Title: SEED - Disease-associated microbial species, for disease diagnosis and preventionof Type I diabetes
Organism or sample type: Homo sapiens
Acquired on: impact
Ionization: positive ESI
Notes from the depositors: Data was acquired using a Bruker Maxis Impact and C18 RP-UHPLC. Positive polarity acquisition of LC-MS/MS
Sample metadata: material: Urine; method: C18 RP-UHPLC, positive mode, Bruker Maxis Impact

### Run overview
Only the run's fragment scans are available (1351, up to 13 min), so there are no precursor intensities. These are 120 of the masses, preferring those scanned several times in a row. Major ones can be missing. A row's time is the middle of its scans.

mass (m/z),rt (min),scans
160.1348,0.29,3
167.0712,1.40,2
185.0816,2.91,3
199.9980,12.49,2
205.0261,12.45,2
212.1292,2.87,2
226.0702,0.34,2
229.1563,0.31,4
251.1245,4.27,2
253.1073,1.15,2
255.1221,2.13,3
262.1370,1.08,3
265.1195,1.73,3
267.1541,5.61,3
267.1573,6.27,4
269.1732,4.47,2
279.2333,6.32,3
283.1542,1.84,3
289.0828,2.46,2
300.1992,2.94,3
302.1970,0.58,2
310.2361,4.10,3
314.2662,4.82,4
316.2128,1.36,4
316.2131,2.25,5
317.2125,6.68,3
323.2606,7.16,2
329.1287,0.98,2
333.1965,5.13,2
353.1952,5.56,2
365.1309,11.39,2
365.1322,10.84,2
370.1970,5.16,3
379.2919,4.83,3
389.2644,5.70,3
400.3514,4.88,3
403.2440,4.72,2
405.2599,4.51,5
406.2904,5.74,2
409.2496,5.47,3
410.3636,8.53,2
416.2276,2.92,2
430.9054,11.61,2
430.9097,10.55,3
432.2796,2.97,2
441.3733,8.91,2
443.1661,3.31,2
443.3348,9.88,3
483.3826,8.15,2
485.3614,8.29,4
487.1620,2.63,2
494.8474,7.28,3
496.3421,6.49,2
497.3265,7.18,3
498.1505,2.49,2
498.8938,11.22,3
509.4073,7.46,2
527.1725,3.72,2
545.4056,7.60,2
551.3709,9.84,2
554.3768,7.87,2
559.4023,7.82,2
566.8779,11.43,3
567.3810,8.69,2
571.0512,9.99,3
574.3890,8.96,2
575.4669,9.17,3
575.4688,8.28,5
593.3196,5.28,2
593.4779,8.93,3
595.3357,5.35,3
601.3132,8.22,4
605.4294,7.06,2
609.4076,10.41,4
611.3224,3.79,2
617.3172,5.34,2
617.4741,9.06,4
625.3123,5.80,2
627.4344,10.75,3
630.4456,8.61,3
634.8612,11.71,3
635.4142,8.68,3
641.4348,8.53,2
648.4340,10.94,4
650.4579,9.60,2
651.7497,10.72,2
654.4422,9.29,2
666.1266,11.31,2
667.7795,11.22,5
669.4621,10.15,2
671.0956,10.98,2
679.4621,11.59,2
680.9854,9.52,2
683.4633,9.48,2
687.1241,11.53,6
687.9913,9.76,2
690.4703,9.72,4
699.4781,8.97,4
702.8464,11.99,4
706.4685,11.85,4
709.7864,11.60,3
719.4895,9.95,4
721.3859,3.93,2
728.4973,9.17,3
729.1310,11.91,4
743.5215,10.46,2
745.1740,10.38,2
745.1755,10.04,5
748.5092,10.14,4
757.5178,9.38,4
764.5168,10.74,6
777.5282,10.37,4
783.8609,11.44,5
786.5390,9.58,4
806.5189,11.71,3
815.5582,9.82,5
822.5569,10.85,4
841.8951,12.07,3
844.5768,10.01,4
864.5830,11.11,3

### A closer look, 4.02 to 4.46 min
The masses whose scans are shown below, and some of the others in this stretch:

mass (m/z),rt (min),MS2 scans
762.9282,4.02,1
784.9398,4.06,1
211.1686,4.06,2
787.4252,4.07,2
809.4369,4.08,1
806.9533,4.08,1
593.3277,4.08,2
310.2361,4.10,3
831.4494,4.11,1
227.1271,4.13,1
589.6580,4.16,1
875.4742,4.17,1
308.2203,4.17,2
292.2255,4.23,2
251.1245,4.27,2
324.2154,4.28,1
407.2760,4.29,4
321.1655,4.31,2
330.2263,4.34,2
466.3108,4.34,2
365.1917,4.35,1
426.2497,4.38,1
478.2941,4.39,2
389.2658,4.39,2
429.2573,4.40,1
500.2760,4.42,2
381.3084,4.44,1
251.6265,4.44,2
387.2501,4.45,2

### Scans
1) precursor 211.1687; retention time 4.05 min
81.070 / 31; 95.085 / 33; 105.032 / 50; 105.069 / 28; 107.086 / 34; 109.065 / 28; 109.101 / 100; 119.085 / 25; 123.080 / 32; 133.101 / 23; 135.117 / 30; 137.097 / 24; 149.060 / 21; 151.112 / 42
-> Likely formula C13H22O2 ([M+H]+, ion C13H23O2+). Estimated probability 0.93.
Peak formulas, by exact mass: m/z 151.112 C10H15O+; m/z 137.097 C9H13O+; m/z 135.117 C10H15+; m/z 133.101 C10H13+; m/z 123.080 C8H11O+; m/z 109.101 C8H13+; m/z 109.065 C7H9O+; m/z 107.086 C8H11+; m/z 105.069 C8H9+; m/z 95.085 C7H11+; m/z 81.070 C6H9+

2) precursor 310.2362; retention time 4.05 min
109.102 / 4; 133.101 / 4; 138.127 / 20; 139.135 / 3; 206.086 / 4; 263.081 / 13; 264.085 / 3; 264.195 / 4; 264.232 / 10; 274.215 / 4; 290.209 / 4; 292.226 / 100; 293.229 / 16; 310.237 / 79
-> Composition C18H32NO3+; not identified further. Estimated probability 1.00.
Peak formulas, by exact mass: m/z 310.237 C18H32NO3+ (precursor); m/z 292.226 C18H30NO2+; m/z 274.215 C18H28NO+; m/z 264.232 C17H30NO+; m/z 138.127 C9H16N+; m/z 133.101 C10H13+

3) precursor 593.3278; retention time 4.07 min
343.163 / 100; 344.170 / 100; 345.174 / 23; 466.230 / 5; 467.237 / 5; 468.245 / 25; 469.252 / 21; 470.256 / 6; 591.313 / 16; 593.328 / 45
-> Likely formula C33H44N4O6 ([M+H]+, ion C33H45N4O6+). This scan alone may not settle the call. Estimated probability 0.71.
Structure candidates for C33H44N4O6 [M+H]+, most likely first: CCC1=C(C)C(=O)NC1CC1=NC(=Cc2[nH]c(CC3NC(=O)C(CC)C3C)c(C)c2CCC(=O)O)C(CCC(=O)O)=C1C (in silico) 9%; CCC=C(C)C(Cc1[nH]c(C=C2N=C(CC3NC(=O)C(C)=C3CC)C(C)=C2CCC(=O)O)c(CCC(=O)O)c1C)NC=O 3%; not listed 88%
Peak formulas, by exact mass: m/z 593.328 C33H45N4O6+ (precursor); m/z 469.252 C30H33N2O3+; m/z 468.245 C26H34N3O5+; m/z 467.237 C30H31N2O3+; m/z 466.230 C26H32N3O5+

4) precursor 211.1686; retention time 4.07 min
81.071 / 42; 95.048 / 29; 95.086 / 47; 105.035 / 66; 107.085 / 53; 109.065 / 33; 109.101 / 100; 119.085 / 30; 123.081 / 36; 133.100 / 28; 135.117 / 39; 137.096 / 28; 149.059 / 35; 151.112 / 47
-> Likely formula C13H22O2 ([M+H]+, ion C13H23O2+). Estimated probability 0.93.
Peak formulas, by exact mass: m/z 151.112 C10H15O+; m/z 137.096 C9H13O+; m/z 135.117 C10H15+; m/z 133.100 C10H13+; m/z 123.081 C8H11O+; m/z 109.101 C8H13+; m/z 109.065 C7H9O+; m/z 107.085 C8H11+; m/z 95.086 C7H11+; m/z 95.048 C6H7O+; m/z 81.071 C6H9+

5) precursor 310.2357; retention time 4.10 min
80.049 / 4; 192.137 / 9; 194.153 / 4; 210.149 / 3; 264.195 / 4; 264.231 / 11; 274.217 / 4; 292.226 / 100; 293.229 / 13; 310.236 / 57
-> Best ion formula, uncertain: C18H32NO3+. This scan alone may not settle the call. Estimated probability 0.80.
Peak formulas, by exact mass: m/z 310.236 C18H32NO3+ (precursor); m/z 292.226 C18H30NO2+; m/z 274.217 C18H28NO+; m/z 264.231 C17H30NO+; m/z 194.153 C12H20NO+; m/z 192.137 C12H18NO+; m/z 80.049 C5H6N+

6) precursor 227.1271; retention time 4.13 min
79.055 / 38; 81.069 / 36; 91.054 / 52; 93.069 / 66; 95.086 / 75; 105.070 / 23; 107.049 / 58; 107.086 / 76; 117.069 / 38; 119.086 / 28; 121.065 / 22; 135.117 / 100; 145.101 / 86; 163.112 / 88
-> Likely formula C12H18O4 ([M+H]+, ion C12H19O4+). This scan alone may not settle the call. Estimated probability 0.85.
Peak formulas, by exact mass: m/z 163.112 C11H15O+; m/z 145.101 C11H13+; m/z 135.117 C10H15+; m/z 121.065 C8H9O+; m/z 119.086 C9H11+; m/z 117.069 C9H9+; m/z 107.086 C8H11+; m/z 107.049 C7H7O+; m/z 105.070 C8H9+; m/z 95.086 C7H11+; m/z 93.069 C7H9+; m/z 91.054 C7H7+; m/z 81.069 C6H9+; m/z 79.055 C6H7+

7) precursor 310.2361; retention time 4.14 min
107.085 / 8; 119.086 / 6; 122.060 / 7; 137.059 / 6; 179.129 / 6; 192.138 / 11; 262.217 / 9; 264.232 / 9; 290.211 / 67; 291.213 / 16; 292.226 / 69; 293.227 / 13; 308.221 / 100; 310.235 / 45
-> Likely formula C18H31NO3 ([M+H]+, ion C18H32NO3+).

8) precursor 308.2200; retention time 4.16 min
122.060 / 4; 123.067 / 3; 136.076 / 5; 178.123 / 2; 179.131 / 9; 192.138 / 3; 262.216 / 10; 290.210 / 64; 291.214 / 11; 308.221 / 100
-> Likely formula C18H29NO3 ([M+H]+, ion C18H30NO3+). Estimated probability 1.00. Class: Pyridines and derivatives.
Structure candidates for C18H29NO3 [M+H]+, most likely first: 1-hydroxy-12-(5-hydroxy-6-methylpyridin-2-yl)dodecan-6-one, Cc1nc(CCCCCCC(=O)CCCCCO)ccc1O 7%; CCCCCc1nc(CCCCCCCC(=O)O)ccc1O (in silico) 6%; not listed 87%
Peak formulas, by exact mass: m/z 308.221 C18H30NO3+ (precursor); m/z 290.210 C18H28NO2+; m/z 262.216 C17H28NO+; m/z 192.138 C12H18NO+; m/z 136.076 C8H10NO+; m/z 122.060 C7H8NO+

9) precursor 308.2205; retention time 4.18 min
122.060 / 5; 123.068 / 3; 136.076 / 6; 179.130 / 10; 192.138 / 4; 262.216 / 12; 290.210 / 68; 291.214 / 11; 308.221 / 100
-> Likely formula C18H29NO3 ([M+H]+, ion C18H30NO3+). Estimated probability 1.00.
Structure candidates for C18H29NO3 [M+H]+, most likely first: 1-hydroxy-12-(5-hydroxy-6-methylpyridin-2-yl)dodecan-6-one, Cc1nc(CCCCCCC(=O)CCCCCO)ccc1O 7%; CCCCCc1nc(CCCCCCCC(=O)O)ccc1O (in silico) 6%; not listed 87%
Peak formulas, by exact mass: m/z 308.221 C18H30NO3+ (precursor); m/z 290.210 C18H28NO2+; m/z 262.216 C17H28NO+; m/z 192.138 C12H18NO+; m/z 136.076 C8H10NO+; m/z 122.060 C7H8NO+

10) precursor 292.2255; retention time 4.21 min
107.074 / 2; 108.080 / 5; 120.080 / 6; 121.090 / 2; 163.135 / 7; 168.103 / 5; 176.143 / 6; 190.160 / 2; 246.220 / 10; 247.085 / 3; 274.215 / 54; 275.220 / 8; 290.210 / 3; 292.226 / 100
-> Likely formula C18H29NO2 ([M+H]+, ion C18H30NO2+). Estimated probability 0.96.
Peak formulas, by exact mass: m/z 292.226 C18H30NO2+ (precursor); m/z 274.215 C18H28NO+; m/z 246.220 C17H28N+; m/z 190.160 C13H20N+; m/z 176.143 C12H18N+; m/z 168.103 C9H14NO2+; m/z 120.080 C8H10N+; m/z 108.080 C7H10N+

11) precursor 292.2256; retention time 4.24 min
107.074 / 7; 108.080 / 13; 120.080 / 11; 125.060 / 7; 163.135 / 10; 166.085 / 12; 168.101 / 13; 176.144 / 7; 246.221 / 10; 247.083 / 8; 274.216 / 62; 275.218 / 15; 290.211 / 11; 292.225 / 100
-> Likely formula C18H29NO2 ([M+H]+, ion C18H30NO2+). Estimated probability 0.73.
Peak formulas, by exact mass: m/z 292.225 C18H30NO2+ (precursor); m/z 274.216 C18H28NO+; m/z 246.221 C17H28N+; m/z 176.144 C12H18N+; m/z 168.101 C9H14NO2+; m/z 166.085 C9H12NO2+; m/z 125.060 C7H9O2+; m/z 120.080 C8H10N+; m/z 108.080 C7H10N+

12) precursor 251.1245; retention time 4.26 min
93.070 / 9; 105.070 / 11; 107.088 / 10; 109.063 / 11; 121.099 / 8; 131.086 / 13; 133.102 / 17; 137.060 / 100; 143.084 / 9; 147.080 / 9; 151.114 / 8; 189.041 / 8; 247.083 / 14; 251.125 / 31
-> Best ion formula, uncertain: C14H19O4+. This scan alone may not settle the call. Estimated probability 0.74.
Peak formulas, by exact mass: m/z 251.125 C14H19O4+ (precursor); m/z 147.080 C10H11O+; m/z 143.084 C11H11+; m/z 137.060 C8H9O2+; m/z 133.102 C10H13+; m/z 131.086 C10H11+; m/z 109.063 C7H9O+; m/z 105.070 C8H9+; m/z 93.070 C7H9+

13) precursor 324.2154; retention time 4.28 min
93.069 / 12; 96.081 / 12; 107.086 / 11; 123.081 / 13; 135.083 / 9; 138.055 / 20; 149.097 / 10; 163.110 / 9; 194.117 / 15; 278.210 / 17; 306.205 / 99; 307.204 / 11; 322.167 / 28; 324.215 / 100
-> Best ion formula, uncertain: C18H30NO4+. Estimated probability 0.78.
Peak formulas, by exact mass: m/z 324.215 C18H30NO4+ (precursor); m/z 306.205 C18H28NO3+; m/z 278.210 C17H28NO2+; m/z 194.117 C11H16NO2+; m/z 163.110 C11H15O+; m/z 149.097 C10H13O+; m/z 138.055 C7H8NO2+; m/z 123.081 C8H11O+; m/z 107.086 C8H11+; m/z 96.081 C6H10N+; m/z 93.069 C7H9+

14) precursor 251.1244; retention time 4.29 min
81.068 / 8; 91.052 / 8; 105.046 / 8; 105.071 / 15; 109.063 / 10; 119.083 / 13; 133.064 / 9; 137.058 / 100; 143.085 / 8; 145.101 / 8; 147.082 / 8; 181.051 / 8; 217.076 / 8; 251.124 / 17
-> Composition C12H20NaO4+; not identified further. Another ion of the same compound would help confirm this. Estimated probability 0.96.
Peak formulas, by exact mass: m/z 251.124 C12H20NaO4+ (precursor); m/z 147.082 C10H11O+; m/z 145.101 C11H13+; m/z 143.085 C11H11+; m/z 105.071 C8H9+

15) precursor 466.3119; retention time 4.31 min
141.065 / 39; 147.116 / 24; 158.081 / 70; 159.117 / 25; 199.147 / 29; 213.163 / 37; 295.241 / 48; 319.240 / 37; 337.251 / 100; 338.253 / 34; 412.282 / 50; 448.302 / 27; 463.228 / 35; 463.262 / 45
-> Composition C26H44NO6+; not identified further. Estimated probability 0.91. Class: Steroids and steroid derivatives.
Peak formulas, by exact mass: m/z 448.302 C26H42NO5+; m/z 412.282 C26H38NO3+; m/z 337.251 C24H33O+; m/z 319.240 C24H31+; m/z 213.163 C16H21+; m/z 199.147 C15H19+; m/z 159.117 C12H15+; m/z 158.081 C7H12NO3+; m/z 147.116 C11H15+

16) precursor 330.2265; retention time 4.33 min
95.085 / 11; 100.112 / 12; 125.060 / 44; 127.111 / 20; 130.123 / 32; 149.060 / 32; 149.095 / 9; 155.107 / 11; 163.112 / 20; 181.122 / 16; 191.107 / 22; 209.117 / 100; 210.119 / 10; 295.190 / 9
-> Composition C17H32NO5+; not identified further. This scan alone may not settle the call. Estimated probability 0.92.
Peak formulas, by exact mass: m/z 295.190 C17H27O4+; m/z 181.122 C11H17O2+; m/z 163.112 C11H15O+; m/z 155.107 C9H15O2+; m/z 149.095 C10H13O+; m/z 149.060 C9H9O2+; m/z 127.111 C8H15O+; m/z 125.060 C7H9O2+; m/z 95.085 C7H11+

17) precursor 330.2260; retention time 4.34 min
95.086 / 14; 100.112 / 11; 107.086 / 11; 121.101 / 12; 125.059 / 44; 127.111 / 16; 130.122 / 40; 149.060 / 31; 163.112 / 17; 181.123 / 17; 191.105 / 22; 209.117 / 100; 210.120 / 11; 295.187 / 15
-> Composition C17H32NO5+; not identified further. This scan alone may not settle the call. Estimated probability 0.97.
Peak formulas, by exact mass: m/z 295.187 C17H27O4+; m/z 181.123 C11H17O2+; m/z 163.112 C11H15O+; m/z 149.060 C9H9O2+; m/z 127.111 C8H15O+; m/z 125.059 C7H9O2+; m/z 121.101 C9H13+; m/z 107.086 C8H11+; m/z 95.086 C7H11+

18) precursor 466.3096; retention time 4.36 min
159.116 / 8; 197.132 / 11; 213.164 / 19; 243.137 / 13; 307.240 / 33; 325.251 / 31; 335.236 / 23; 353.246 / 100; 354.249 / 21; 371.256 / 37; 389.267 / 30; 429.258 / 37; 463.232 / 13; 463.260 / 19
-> Best ion formula, uncertain: C26H44NO6+. This scan alone may not settle the call. Estimated probability 0.84.
Peak formulas, by exact mass: m/z 389.267 C24H37O4+; m/z 371.256 C24H35O3+; m/z 353.246 C24H33O2+; m/z 335.236 C24H31O+; m/z 325.251 C23H33O+; m/z 307.240 C23H31+; m/z 243.137 C16H19O2+; m/z 213.164 C16H21+; m/z 197.132 C15H17+; m/z 159.116 C12H15+

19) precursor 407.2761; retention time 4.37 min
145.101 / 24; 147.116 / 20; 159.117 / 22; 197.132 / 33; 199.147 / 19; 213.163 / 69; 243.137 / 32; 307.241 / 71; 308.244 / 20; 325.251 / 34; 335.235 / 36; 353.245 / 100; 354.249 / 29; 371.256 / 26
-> 3-alpha-7-beta-12-keto, CC(CCC(=O)O)C1CCC2C3C(O)CC4CC(O)CCC4(C)C3CC(=O)C12C or a close isomer (C24H38O5, [M+H]+). Estimated probability 0.93.
Structure candidates for C24H38O5 [M+H]+, most likely first: 3-alpha-7-beta-12-keto, CC(CCC(=O)O)C1CCC2C3C(O)CC4CC(O)CCC4(C)C3CC(=O)C12C 38%; CC(CCC(=O)O)C1CC(=O)C2C3CCC4CC(O)CCC4(C)C3CC(O)C12C 5%; not listed 57%
Peak formulas, by exact mass: m/z 371.256 C24H35O3+; m/z 353.245 C24H33O2+; m/z 335.235 C24H31O+; m/z 325.251 C23H33O+; m/z 307.241 C23H31+; m/z 213.163 C16H21+; m/z 199.147 C15H19+; m/z 197.132 C15H17+; m/z 159.117 C12H15+; m/z 147.116 C11H15+; m/z 145.101 C11H13+

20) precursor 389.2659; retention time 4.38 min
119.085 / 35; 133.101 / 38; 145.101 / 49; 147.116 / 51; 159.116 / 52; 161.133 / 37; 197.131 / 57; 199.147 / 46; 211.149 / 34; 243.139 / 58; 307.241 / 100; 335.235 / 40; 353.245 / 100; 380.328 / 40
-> Tentatively 3-alpha-7-beta-12-keto, CC(CCC(=O)O)C1CCC2C3C(O)CC4CC(O)CCC4(C)C3CC(=O)C12C or a related isomer (C24H38O5, [M+H-H2O]+). Estimated probability 0.70.
Structure candidates, most likely first: 3-alpha-7-beta-12-keto, CC(CCC(=O)O)C1CCC2C3C(O)CC4CC(O)CCC4(C)C3CC(=O)C12C as [M+H-H2O]+ 34%; 3alpha-Hydroxy-12-oxo-5beta-chol-8(14)-en-24-oic Acid, CC(CCC(=O)O)C1CCC2=C3CCC4CC(O)CCC4(C)C3CC(=O)C21C as [M+H]+ 9%; not listed 57%
Peak formulas, by exact mass: m/z 353.245 C24H33O2+; m/z 335.235 C24H31O+; m/z 307.241 C23H31+; m/z 243.139 C16H19O2+; m/z 211.149 C16H19+; m/z 199.147 C15H19+; m/z 197.131 C15H17+; m/z 161.133 C12H17+; m/z 159.116 C12H15+; m/z 147.116 C11H15+; m/z 145.101 C11H13+; m/z 133.101 C10H13+; m/z 119.085 C9H11+

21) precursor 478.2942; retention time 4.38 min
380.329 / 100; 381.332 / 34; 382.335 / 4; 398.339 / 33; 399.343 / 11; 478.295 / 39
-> Best ion formula, uncertain: C27H44NO4S+.

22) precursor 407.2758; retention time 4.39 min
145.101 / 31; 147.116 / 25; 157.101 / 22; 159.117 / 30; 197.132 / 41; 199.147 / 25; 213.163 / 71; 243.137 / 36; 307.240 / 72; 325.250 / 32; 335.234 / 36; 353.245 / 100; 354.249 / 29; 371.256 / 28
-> 3-alpha-7-beta-12-keto, CC(CCC(=O)O)C1CCC2C3C(O)CC4CC(O)CCC4(C)C3CC(=O)C12C or a close isomer (C24H38O5, [M+H]+). Estimated probability 0.93.
Structure candidates for C24H38O5 [M+H]+, most likely first: 3-alpha-7-beta-12-keto, CC(CCC(=O)O)C1CCC2C3C(O)CC4CC(O)CCC4(C)C3CC(=O)C12C 38%; CC(CCC(=O)O)C1CC(=O)C2C3CCC4CC(O)CCC4(C)C3CC(O)C12C 5%; not listed 57%
Peak formulas, by exact mass: m/z 371.256 C24H35O3+; m/z 353.245 C24H33O2+; m/z 335.234 C24H31O+; m/z 325.250 C23H33O+; m/z 307.240 C23H31+; m/z 213.163 C16H21+; m/z 199.147 C15H19+; m/z 197.132 C15H17+; m/z 159.117 C12H15+; m/z 157.101 C12H13+; m/z 147.116 C11H15+; m/z 145.101 C11H13+

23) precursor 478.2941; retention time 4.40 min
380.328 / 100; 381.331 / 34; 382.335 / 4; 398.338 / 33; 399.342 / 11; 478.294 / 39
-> Best ion formula, uncertain: C27H44NO4S+.

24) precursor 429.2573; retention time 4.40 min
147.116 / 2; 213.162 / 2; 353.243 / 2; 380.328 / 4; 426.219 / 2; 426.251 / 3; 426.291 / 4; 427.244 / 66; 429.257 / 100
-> Best ion formula, uncertain: C24H38NaO5+. Another ion of the same compound would help confirm this.

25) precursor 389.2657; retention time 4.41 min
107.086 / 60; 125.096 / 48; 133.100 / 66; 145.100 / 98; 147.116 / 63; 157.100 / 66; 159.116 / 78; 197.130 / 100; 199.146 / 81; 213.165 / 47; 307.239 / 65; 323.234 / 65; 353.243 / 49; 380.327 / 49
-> Best ion formula, uncertain: C24H37O4+. Estimated probability 0.84.
Peak formulas, by exact mass: m/z 353.243 C24H33O2+; m/z 323.234 C23H31O+; m/z 307.239 C23H31+; m/z 213.165 C16H21+; m/z 199.146 C15H19+; m/z 197.130 C15H17+; m/z 159.116 C12H15+; m/z 157.100 C12H13+; m/z 147.116 C11H15+; m/z 145.100 C11H13+; m/z 133.100 C10H13+; m/z 125.096 C8H13O+; m/z 107.086 C8H11+

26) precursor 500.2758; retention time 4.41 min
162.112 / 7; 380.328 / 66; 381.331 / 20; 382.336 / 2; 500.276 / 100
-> Best ion formula, uncertain: C27H43NNaO4S+. Estimated probability 0.64.
Structure candidates for C27H43NO4S [M+Na]+, most likely first: CC1CCC2C(C)C3C(CC4C5CC=C6CC(OS(=O)(=O)O)CCC6(C)C5CCC43C)N2C1 (in silico) 12%; not listed 88%
Peak formulas, by exact mass: m/z 500.276 C27H43NNaO4S+ (precursor); m/z 380.328 C25H43NNa+; m/z 162.112 C7H16NO3+

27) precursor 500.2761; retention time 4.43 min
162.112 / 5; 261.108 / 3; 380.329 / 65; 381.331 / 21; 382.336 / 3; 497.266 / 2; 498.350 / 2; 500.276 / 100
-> Best ion formula, uncertain: C27H43NNaO4S+. Estimated probability 0.64.
Structure candidates for C27H43NO4S [M+Na]+, most likely first: CC1CCC2C(C)C3C(CC4C5CC=C6CC(OS(=O)(=O)O)CCC6(C)C5CCC43C)N2C1 (in silico) 12%; not listed 88%
Peak formulas, by exact mass: m/z 500.276 C27H43NNaO4S+ (precursor); m/z 380.329 C25H43NNa+; m/z 261.108 C13H18NaO4+; m/z 162.112 C7H16NO3+

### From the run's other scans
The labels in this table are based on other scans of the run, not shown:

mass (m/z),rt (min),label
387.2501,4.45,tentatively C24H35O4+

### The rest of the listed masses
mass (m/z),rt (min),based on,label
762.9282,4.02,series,"probably a PEG-type polymer or detergent, one of a series 44.026 Da apart in neutral mass"
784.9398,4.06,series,"probably a PEG-type polymer or detergent, one of a series 44.026 Da apart in neutral mass"
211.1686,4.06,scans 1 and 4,probably C13H22O2 [M+H]+
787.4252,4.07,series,"probably a PEG-type polymer or detergent, one of a series 44.026 Da apart in neutral mass"
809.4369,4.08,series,"probably a PEG-type polymer or detergent, one of a series 44.026 Da apart in neutral mass"
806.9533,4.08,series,"probably a PEG-type polymer or detergent, one of a series 44.026 Da apart in neutral mass"
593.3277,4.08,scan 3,probably C33H44N4O6 [M+H]+
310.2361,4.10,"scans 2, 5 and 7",probably C18H31NO3 [M+H]+
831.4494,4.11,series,"probably a PEG-type polymer or detergent, one of a series 44.026 Da apart in neutral mass"
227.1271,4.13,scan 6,probably C12H18O4 [M+H]+
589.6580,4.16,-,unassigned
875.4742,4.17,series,"probably a PEG-type polymer or detergent, one of a series 44.026 Da apart in neutral mass"
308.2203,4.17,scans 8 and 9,probably C18H29NO3 [M+H]+
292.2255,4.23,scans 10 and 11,probably C18H29NO2 [M+H]+
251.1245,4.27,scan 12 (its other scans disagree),tentatively C14H19O4+
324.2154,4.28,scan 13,tentatively C18H30NO4+
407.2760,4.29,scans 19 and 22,"3-alpha-7-beta-12-keto or an isomer, C24H38O5 [M+H]+"
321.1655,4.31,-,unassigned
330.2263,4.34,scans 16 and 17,probably C17H32NO5+
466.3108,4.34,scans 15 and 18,C26H44NO6+
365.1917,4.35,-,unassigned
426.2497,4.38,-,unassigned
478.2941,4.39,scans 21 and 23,tentatively C27H44NO4S+
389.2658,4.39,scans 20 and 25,"tentatively 3-alpha-7-beta-12-keto or an isomer, C24H38O5 [M+H-H2O]+"
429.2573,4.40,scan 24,tentatively C24H38NaO5+
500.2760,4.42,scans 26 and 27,tentatively C27H43NNaO4S+
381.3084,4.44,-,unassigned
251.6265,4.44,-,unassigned